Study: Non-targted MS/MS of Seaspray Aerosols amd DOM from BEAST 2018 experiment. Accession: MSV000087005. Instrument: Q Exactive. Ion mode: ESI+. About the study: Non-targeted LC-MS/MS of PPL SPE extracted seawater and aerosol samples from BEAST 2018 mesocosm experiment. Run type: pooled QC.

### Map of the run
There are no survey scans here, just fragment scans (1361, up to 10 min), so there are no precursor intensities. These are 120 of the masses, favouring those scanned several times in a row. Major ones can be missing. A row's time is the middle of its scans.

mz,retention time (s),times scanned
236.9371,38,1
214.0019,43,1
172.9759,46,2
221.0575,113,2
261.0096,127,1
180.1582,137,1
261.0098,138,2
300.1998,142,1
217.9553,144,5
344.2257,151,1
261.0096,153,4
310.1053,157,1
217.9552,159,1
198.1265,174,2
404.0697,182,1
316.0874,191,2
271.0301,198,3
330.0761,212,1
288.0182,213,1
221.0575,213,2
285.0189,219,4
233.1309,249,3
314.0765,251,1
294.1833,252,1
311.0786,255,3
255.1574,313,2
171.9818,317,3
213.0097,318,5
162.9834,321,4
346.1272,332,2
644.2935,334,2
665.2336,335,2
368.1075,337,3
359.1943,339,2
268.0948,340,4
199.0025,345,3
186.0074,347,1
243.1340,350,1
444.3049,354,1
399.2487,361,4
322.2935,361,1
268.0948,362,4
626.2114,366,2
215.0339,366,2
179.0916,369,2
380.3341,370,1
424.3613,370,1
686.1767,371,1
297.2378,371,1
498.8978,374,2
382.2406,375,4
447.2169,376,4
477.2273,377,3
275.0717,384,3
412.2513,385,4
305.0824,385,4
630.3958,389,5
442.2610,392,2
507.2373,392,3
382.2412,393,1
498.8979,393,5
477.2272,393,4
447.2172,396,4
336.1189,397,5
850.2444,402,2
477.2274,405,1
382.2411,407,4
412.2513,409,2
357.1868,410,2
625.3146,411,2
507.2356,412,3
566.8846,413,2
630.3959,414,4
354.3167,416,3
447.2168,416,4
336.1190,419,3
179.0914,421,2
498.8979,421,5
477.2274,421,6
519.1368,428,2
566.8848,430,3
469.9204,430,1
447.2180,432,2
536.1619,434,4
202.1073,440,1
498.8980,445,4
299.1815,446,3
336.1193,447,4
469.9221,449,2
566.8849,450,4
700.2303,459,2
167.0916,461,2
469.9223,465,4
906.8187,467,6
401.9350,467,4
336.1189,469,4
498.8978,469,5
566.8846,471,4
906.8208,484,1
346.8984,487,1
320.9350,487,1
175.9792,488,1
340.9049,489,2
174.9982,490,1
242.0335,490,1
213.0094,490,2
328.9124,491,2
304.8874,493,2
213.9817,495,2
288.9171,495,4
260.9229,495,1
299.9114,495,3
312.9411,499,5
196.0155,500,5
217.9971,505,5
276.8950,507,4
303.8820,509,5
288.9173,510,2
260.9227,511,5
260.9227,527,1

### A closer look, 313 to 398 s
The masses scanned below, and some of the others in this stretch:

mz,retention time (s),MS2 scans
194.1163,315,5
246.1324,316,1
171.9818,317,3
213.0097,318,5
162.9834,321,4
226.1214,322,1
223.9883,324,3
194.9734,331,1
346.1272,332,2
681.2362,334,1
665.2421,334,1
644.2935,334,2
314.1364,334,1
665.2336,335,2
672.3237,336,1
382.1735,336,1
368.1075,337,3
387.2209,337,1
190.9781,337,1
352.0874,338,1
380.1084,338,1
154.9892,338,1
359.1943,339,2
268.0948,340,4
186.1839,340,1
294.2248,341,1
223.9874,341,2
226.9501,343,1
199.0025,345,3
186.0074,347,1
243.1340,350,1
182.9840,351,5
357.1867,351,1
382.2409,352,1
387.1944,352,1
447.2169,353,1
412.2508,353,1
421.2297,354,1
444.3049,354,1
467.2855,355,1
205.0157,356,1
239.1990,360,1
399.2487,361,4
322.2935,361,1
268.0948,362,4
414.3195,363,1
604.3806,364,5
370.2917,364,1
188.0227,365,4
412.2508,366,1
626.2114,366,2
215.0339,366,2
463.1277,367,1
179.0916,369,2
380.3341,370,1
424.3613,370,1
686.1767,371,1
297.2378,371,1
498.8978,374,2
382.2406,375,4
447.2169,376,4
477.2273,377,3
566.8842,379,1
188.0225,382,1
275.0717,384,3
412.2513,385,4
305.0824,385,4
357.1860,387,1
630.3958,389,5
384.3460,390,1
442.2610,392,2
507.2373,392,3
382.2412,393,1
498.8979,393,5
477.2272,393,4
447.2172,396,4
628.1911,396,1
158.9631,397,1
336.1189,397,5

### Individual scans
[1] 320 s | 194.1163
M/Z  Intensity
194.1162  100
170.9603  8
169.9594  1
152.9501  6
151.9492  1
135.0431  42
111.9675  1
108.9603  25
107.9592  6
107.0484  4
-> The ion is C11H16NO2+.

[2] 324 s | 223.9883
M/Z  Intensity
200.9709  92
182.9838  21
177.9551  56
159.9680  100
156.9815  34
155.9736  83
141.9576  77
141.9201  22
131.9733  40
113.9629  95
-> Likely inorganic or metal-containing ion.

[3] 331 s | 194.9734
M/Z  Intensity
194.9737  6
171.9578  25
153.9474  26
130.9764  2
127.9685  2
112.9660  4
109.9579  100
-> Likely inorganic or metal-containing ion.

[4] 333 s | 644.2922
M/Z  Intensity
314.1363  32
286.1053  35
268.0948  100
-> [2M+NH4]+ of C18H19NO4, probably Coumarin 314, CCOC(=O)c1cc2cc3c4c(c2oc1=O)CCCN4CCC3. Class: Coumarins and derivatives. This ion alone may not settle the call.
Peaks:
  m/z 314.1363 C18H20NO4+
  m/z 286.1053 C16H16NO4+ (*OC(=O)c1cc2cc3c4c(c2oc1=O)CCCN4CCC3)
  m/z 268.0948 C16H14NO3+ (*C(=O)c1cc2cc3c4c(c2oc1=O)CCCN4CCC3)

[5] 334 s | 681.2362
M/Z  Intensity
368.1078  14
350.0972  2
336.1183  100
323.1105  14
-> Formula candidates: C32H41O16+ 0.42.

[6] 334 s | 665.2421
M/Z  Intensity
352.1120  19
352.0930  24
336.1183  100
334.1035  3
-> Formula candidates: C36H38N2NaO9+ 0.25.

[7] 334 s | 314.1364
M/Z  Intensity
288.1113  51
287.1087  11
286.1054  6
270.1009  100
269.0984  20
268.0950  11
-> Appears at about the same time as scan 4, and the two masses fit one molecule, C18H19NO4, as [2M+NH4]+ there and [M+H]+ here. The ion is then C18H20NO4+.

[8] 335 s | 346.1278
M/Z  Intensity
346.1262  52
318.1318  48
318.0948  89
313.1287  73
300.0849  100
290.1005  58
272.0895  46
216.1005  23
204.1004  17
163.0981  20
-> Tentative composition C18H20NO6+.
Peaks:
  m/z 346.1262 C18H20NO6+ precursor
  m/z 318.1318 C17H20NO5+ (loss of CO)
  m/z 318.0948 C16H16NO6+ (loss of C2H4)
  m/z 300.0849 C16H14NO5+ (loss of C2H6O)
  m/z 290.1005 C15H16NO5+ (loss of C3H4O)
  m/z 272.0895 C15H14NO4+ (loss of C3H6O2)
  m/z 216.1005 C13H14NO2+
  m/z 204.1004 C12H14NO2+
  m/z 163.0981 C10H13NO+•

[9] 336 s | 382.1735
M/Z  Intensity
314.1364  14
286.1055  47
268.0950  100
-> Likely formula C21H23N3O4 ([M+H]+, ion C21H24N3O4+).
Peaks:
  m/z 314.1364 C18H20NO4+ (loss of C3H4N2)
  m/z 286.1055 C16H16NO4+ (loss of C5H8N2)
  m/z 268.0950 C16H14NO3+

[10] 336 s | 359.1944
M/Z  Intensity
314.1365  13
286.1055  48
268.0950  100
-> Tentative composition C20H27N2O4+. Much of the strong signal is not assigned to this ion.

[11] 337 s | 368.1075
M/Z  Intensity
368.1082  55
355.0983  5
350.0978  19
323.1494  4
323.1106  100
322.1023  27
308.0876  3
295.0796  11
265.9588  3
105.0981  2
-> Formula candidates: C16H22N3O3S2+ 0.54; C18H19NNaO6+ 0.39. The first would be C16H21N3O3S2 as [M+H]+. Under C16H22N3O3S2+: fragments: 350.0978 C16H20N3O2S2+, 322.1023 C15H20N3OS2+, 295.0796 C15H19O2S2+. Losses from the precursor: H2O to 350.0978, CH2O2 to 322.1023.

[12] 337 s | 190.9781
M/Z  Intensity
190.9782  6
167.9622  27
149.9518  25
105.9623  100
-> Likely inorganic or metal-containing ion.

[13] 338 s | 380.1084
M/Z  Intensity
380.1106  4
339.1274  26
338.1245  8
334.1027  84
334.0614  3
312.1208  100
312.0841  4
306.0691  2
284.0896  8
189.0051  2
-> Formula candidates: C19H19NNaO6+ 0.42. Losses from the precursor: CH2O2 to 334.1027.

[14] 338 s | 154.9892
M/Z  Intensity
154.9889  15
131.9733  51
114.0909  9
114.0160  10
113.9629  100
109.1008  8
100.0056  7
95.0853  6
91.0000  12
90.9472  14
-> Probably not a sample metabolite as such: iron adduct ion, FeC4H7N2O+.

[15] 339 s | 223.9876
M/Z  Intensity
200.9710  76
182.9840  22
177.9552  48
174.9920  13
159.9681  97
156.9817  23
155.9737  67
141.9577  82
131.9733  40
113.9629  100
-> Likely inorganic or metal-containing ion.

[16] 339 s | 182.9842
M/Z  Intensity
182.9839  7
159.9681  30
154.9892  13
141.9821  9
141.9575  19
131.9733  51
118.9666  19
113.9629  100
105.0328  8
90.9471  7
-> Likely inorganic or metal-containing ion. This scan alone may not settle the call.

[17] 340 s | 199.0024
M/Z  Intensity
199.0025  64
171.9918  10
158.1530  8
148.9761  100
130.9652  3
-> Likely inorganic or metal-containing ion.

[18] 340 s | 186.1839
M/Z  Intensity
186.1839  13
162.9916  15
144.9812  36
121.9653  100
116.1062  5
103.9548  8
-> The ion is C11H24NO+. Much of the strong signal is not assigned to this ion.

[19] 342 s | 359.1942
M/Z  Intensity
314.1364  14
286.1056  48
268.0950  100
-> Tentative composition C20H27N2O4+. Much of the strong signal is not assigned to this ion.

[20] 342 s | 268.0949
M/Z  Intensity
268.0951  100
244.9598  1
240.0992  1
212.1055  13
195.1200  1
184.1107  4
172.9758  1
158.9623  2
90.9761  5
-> Tentative composition C16H14NO3+. Class: Coumarins and derivatives.
Peaks:
  m/z 268.0951 C16H14NO3+ precursor
  m/z 212.1055 C14H14NO+ (loss of C2O2)
  m/z 184.1107 C13H14N+ (loss of C3O3)

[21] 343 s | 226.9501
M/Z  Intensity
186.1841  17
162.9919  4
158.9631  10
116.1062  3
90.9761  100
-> Likely salt cluster ion.

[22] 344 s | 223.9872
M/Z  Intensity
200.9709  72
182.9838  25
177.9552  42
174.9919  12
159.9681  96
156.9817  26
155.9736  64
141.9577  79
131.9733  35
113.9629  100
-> Likely inorganic or metal-containing ion.

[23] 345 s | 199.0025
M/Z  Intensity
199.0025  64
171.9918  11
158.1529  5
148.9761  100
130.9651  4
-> Likely inorganic or metal-containing ion.

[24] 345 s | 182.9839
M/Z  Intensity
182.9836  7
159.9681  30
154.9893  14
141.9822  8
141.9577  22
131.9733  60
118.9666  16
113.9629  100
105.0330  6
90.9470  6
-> Likely inorganic or metal-containing ion. This scan alone may not settle the call.

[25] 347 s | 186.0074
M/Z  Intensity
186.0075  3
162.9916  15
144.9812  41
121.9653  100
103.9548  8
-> Likely inorganic or metal-containing ion.

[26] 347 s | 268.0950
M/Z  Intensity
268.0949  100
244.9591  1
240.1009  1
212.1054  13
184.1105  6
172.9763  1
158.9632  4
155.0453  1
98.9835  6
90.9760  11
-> Tentative composition C16H14NO3+.

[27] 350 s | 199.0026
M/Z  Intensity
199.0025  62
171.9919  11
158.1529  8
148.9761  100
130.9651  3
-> Likely inorganic or metal-containing ion.

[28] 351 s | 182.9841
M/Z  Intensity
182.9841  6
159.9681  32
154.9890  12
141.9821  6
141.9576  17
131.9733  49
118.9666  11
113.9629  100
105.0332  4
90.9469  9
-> Likely inorganic or metal-containing ion.

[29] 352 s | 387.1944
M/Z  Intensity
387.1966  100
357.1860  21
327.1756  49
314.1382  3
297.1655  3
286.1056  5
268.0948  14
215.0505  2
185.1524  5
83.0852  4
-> Tentative composition C17H32NaO8+. This scan alone may not settle the call.
Peaks:
  m/z 387.1966 C17H32NaO8+ precursor
  m/z 357.1860 C16H30NaO7+ (loss of CH2O)
  m/z 327.1756 C15H28NaO6+ (loss of C2H4O2)
  m/z 297.1655 C14H26NaO5+ (loss of C3H6O3)
  m/z 215.0505 C7H12NaO6+
  m/z 185.1524 C11H21O2+
  m/z 83.0852 C6H11+

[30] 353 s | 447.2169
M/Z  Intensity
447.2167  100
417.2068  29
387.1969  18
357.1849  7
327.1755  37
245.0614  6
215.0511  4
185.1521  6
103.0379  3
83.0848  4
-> Tentative composition C19H36NaO10+. This ion alone may not settle the call.
Peaks:
  m/z 447.2167 C19H36NaO10+ precursor
  m/z 417.2068 C18H34NaO9+ (loss of CH2O)
  m/z 387.1969 C17H32NaO8+ (loss of C2H4O2)
  m/z 357.1849 C16H30NaO7+ (loss of C3H6O3)
  m/z 327.1755 C15H28NaO6+
  m/z 245.0614 C8H14NaO7+
  m/z 215.0511 C7H12NaO6+
  m/z 185.1521 C11H21O2+
  m/z 103.0379 C4H7O3+
  m/z 83.0848 C6H11+

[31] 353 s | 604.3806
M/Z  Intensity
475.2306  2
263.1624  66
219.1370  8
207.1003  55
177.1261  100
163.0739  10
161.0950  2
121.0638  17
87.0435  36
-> [M+NH4]+ of C34H50O8, probably Cc1cc(CCC(=O)OCCOCCOCCOC(=O)CCc2cc(C)c(O)c(C(C)(C)C)c2)cc(C(C)(C)C)c1O. Class: Benzene and substituted derivatives.
Candidates for C34H50O8 [M+NH4]+, with the chance of each:
  Cc1cc(CCC(=O)OCCOCCOCCOC(=O)CCc2cc(C)c(O)c(C(C)(C)C)c2)cc(C(C)(C)C)c1O (85%)
  something else (15%)
Peaks:
  m/z 263.1624 C16H23O3+ (*CCOC(=O)CCc1cc(C)c(O)c(C(C)(C)C)c1)
  m/z 219.1370 C14H19O2+ (*C(=O)CCc1cc(C)c(O)c(C(C)(C)C)c1)
  m/z 207.1003 C12H15O3+
  m/z 177.1261 C12H17O+ (*Cc1cc(C)c(O)c(C(C)(C)C)c1)
  m/z 163.0739 C10H11O2+
  m/z 121.0638 C8H9O+
  m/z 87.0435 C4H7O2+

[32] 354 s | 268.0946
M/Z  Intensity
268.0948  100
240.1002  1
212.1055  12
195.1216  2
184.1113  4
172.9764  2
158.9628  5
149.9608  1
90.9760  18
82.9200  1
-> Tentative composition C16H14NO3+.

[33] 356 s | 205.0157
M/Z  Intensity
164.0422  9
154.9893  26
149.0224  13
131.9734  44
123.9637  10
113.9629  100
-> Likely inorganic or metal-containing ion.

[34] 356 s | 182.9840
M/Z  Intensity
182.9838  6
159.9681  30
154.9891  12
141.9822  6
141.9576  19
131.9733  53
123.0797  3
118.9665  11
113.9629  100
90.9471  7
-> Likely inorganic or metal-containing ion.

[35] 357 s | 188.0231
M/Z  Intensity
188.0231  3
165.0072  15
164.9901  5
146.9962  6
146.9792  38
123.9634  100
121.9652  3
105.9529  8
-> Probably not a sample metabolite as such: iron adduct ion, FeC5H12N2O2+.

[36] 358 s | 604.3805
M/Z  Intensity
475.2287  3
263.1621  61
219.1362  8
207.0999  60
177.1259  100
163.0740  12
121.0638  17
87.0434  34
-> [M+NH4]+ of C34H50O8, probably Cc1cc(CCC(=O)OCCOCCOCCOC(=O)CCc2cc(C)c(O)c(C(C)(C)C)c2)cc(C(C)(C)C)c1O. Class: Benzene and substituted derivatives.
Candidates for C34H50O8 [M+NH4]+, with the chance of each:
  Cc1cc(CCC(=O)OCCOCCOCCOC(=O)CCc2cc(C)c(O)c(C(C)(C)C)c2)cc(C(C)(C)C)c1O (85%)
  something else (15%)
Peaks:
  m/z 263.1621 C16H23O3+ (*CCOC(=O)CCc1cc(C)c(O)c(C(C)(C)C)c1)
  m/z 219.1362 C14H19O2+ (*C(=O)CCc1cc(C)c(O)c(C(C)(C)C)c1)
  m/z 207.0999 C12H15O3+
  m/z 177.1259 C12H17O+ (*Cc1cc(C)c(O)c(C(C)(C)C)c1)
  m/z 163.0740 C10H11O2+
  m/z 121.0638 C8H9O+
  m/z 87.0434 C4H7O2+

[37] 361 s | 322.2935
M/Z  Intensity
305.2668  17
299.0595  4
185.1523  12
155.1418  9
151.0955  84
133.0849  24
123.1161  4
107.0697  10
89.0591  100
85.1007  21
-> [M+NH4]+ of C17H36O4; a weak lead is 2-[2-(2-undecoxyethoxy)ethoxy]ethanol, CCCCCCCCCCCOCCOCCOCCO or something close to it. Class: Organooxygen compounds.
Peaks:
  m/z 305.2668 C17H37O4+ (loss of NH3)
  m/z 155.1418 C10H19O+
  m/z 151.0955 C6H15O4+
  m/z 123.1161 C9H15+
  m/z 107.0697 C4H11O3+
  m/z 85.1007 C6H13+

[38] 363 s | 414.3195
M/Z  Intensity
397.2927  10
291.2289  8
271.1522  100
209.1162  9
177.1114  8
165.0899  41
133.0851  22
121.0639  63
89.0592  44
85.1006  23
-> Likely formula C23H40O5 ([M+NH4]+, ion C23H44NO5+).
Peaks:
  m/z 397.2927 C23H41O5+ (loss of NH3)
  m/z 271.1522 C14H23O5+
  m/z 209.1162 C12H17O3+
  m/z 165.0899 C10H13O2+
  m/z 121.0639 C8H9O+
  m/z 85.1006 C6H13+

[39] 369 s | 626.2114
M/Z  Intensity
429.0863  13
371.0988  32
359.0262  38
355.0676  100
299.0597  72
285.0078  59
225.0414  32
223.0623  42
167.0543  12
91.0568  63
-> Likely siloxane background ion.

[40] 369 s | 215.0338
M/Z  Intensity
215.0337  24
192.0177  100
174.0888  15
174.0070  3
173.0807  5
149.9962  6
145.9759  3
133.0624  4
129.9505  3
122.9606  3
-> Probably not a sample metabolite as such: iron adduct ion, FeC6H13N3O2+.

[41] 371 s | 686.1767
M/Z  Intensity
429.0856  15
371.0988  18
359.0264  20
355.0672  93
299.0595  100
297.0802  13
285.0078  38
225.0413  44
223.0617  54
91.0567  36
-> Likely siloxane background ion.

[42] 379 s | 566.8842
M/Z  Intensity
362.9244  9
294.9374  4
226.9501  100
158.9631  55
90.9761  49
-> Likely salt cluster ion.

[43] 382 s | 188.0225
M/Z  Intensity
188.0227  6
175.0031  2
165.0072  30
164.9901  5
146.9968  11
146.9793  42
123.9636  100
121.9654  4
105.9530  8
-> Probably not a sample metabolite as such: iron adduct ion, FeC5H12N2O2+.

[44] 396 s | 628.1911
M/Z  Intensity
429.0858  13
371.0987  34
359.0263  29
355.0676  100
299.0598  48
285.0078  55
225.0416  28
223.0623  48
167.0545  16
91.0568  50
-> Likely siloxane background ion.

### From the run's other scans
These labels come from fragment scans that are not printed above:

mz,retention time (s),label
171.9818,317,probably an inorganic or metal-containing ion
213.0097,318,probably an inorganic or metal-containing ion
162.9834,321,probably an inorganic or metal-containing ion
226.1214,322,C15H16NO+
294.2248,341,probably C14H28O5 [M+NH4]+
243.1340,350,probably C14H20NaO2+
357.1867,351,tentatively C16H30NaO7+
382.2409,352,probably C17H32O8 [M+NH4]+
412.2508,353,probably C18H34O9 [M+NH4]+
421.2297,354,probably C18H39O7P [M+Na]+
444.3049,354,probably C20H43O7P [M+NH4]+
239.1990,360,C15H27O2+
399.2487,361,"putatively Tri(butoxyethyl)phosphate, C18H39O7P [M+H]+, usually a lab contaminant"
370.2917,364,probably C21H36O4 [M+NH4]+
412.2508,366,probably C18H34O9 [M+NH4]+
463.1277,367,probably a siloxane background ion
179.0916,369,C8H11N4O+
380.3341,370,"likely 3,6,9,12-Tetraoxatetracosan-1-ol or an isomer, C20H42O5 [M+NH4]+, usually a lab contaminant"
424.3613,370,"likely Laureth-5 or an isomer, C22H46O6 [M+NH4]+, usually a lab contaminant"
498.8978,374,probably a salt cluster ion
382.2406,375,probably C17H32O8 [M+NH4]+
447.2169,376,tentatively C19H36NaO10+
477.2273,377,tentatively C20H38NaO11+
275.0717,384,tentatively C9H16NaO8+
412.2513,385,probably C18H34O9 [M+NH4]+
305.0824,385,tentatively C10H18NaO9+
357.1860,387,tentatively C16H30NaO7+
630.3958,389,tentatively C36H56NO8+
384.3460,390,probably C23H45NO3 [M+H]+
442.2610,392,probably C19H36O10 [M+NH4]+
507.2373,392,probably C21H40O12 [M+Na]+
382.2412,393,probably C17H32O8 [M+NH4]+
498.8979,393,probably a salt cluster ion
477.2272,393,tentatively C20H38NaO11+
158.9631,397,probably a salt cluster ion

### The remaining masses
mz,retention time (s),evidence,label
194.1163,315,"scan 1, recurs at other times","probably C11H16NO2+ (perhaps background, or a peak's tail)"
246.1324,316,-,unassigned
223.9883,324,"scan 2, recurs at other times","probably an inorganic or metal-containing ion (perhaps background, or a peak's tail)"
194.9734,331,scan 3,probably an inorganic or metal-containing ion
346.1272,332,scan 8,tentatively C18H20NO6+
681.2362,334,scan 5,unassigned
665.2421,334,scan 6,unassigned
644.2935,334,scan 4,"likely Coumarin 314, C18H19NO4 [2M+NH4]+, usually a lab contaminant"
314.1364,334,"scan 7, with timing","probably [M+H]+ of the molecule that gives 644.2935 (likely Coumarin 314), usually a lab contaminant"
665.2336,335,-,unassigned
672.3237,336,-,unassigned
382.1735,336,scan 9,probably C21H23N3O4 [M+H]+
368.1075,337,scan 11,unassigned
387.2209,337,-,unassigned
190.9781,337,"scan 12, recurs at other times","probably an inorganic or metal-containing ion (perhaps background, or a peak's tail)"
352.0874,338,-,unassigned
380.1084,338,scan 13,unassigned
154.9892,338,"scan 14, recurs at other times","probably an iron adduct ion (perhaps background, or a peak's tail)"
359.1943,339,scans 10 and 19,tentatively C20H27N2O4+ (the spectrum may be mixed)
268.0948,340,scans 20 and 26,tentatively C16H14NO3+
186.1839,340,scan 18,probably C11H24NO+ (the spectrum may be mixed)
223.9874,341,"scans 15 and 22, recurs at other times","probably an inorganic or metal-containing ion (perhaps background, or a peak's tail)"
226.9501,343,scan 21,probably a salt cluster ion
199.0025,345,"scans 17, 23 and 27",probably an inorganic or metal-containing ion
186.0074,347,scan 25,probably an inorganic or metal-containing ion
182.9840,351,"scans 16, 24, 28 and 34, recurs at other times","probably an inorganic or metal-containing ion (perhaps background, or a peak's tail)"
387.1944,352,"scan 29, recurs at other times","tentatively C17H32NaO8+ (perhaps background, or a peak's tail)"
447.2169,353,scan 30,tentatively C19H36NaO10+
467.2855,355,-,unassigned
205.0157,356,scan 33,probably an inorganic or metal-containing ion
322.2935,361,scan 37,"tentatively 2-[2-(2-undecoxyethoxy)ethoxy]ethanol or an isomer, C17H36O4 [M+NH4]+, usually a lab contaminant"
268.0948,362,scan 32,tentatively C16H14NO3+
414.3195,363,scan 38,probably C23H40O5 [M+NH4]+
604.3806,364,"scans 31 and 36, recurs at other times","likely Cc1cc(CCC(=O)OCCOCCOCCOC(=O)CCc2cc(C)c(O)c(C(C)(C)C)c2)cc(C(C)(C)C)c1O, C34H50O8 [M+NH4]+, usually a lab contaminant (perhaps background, or a peak's tail)"
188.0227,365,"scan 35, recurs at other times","probably an iron adduct ion (perhaps background, or a peak's tail)"
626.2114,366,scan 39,probably a siloxane background ion
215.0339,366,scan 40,probably an iron adduct ion
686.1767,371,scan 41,probably a siloxane background ion
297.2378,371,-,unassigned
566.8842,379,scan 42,probably a salt cluster ion
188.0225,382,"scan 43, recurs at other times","probably an iron adduct ion (perhaps background, or a peak's tail)"
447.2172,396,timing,probably [M+Na]+ of the molecule that gives 442.2610 (C19H36O10)
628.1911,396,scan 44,probably a siloxane background ion
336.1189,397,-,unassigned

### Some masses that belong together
- At 334 s, 2 masses probably come from one molecule, likely Coumarin 314 (C18H19NO4), usually a lab contaminant: 644.2935 [2M+NH4]+ and 314.1364 [M+H]+.
- At 392 s, 2 masses probably come from one molecule, C19H36O10: 442.2610 [M+NH4]+ and 447.2172 [M+Na]+.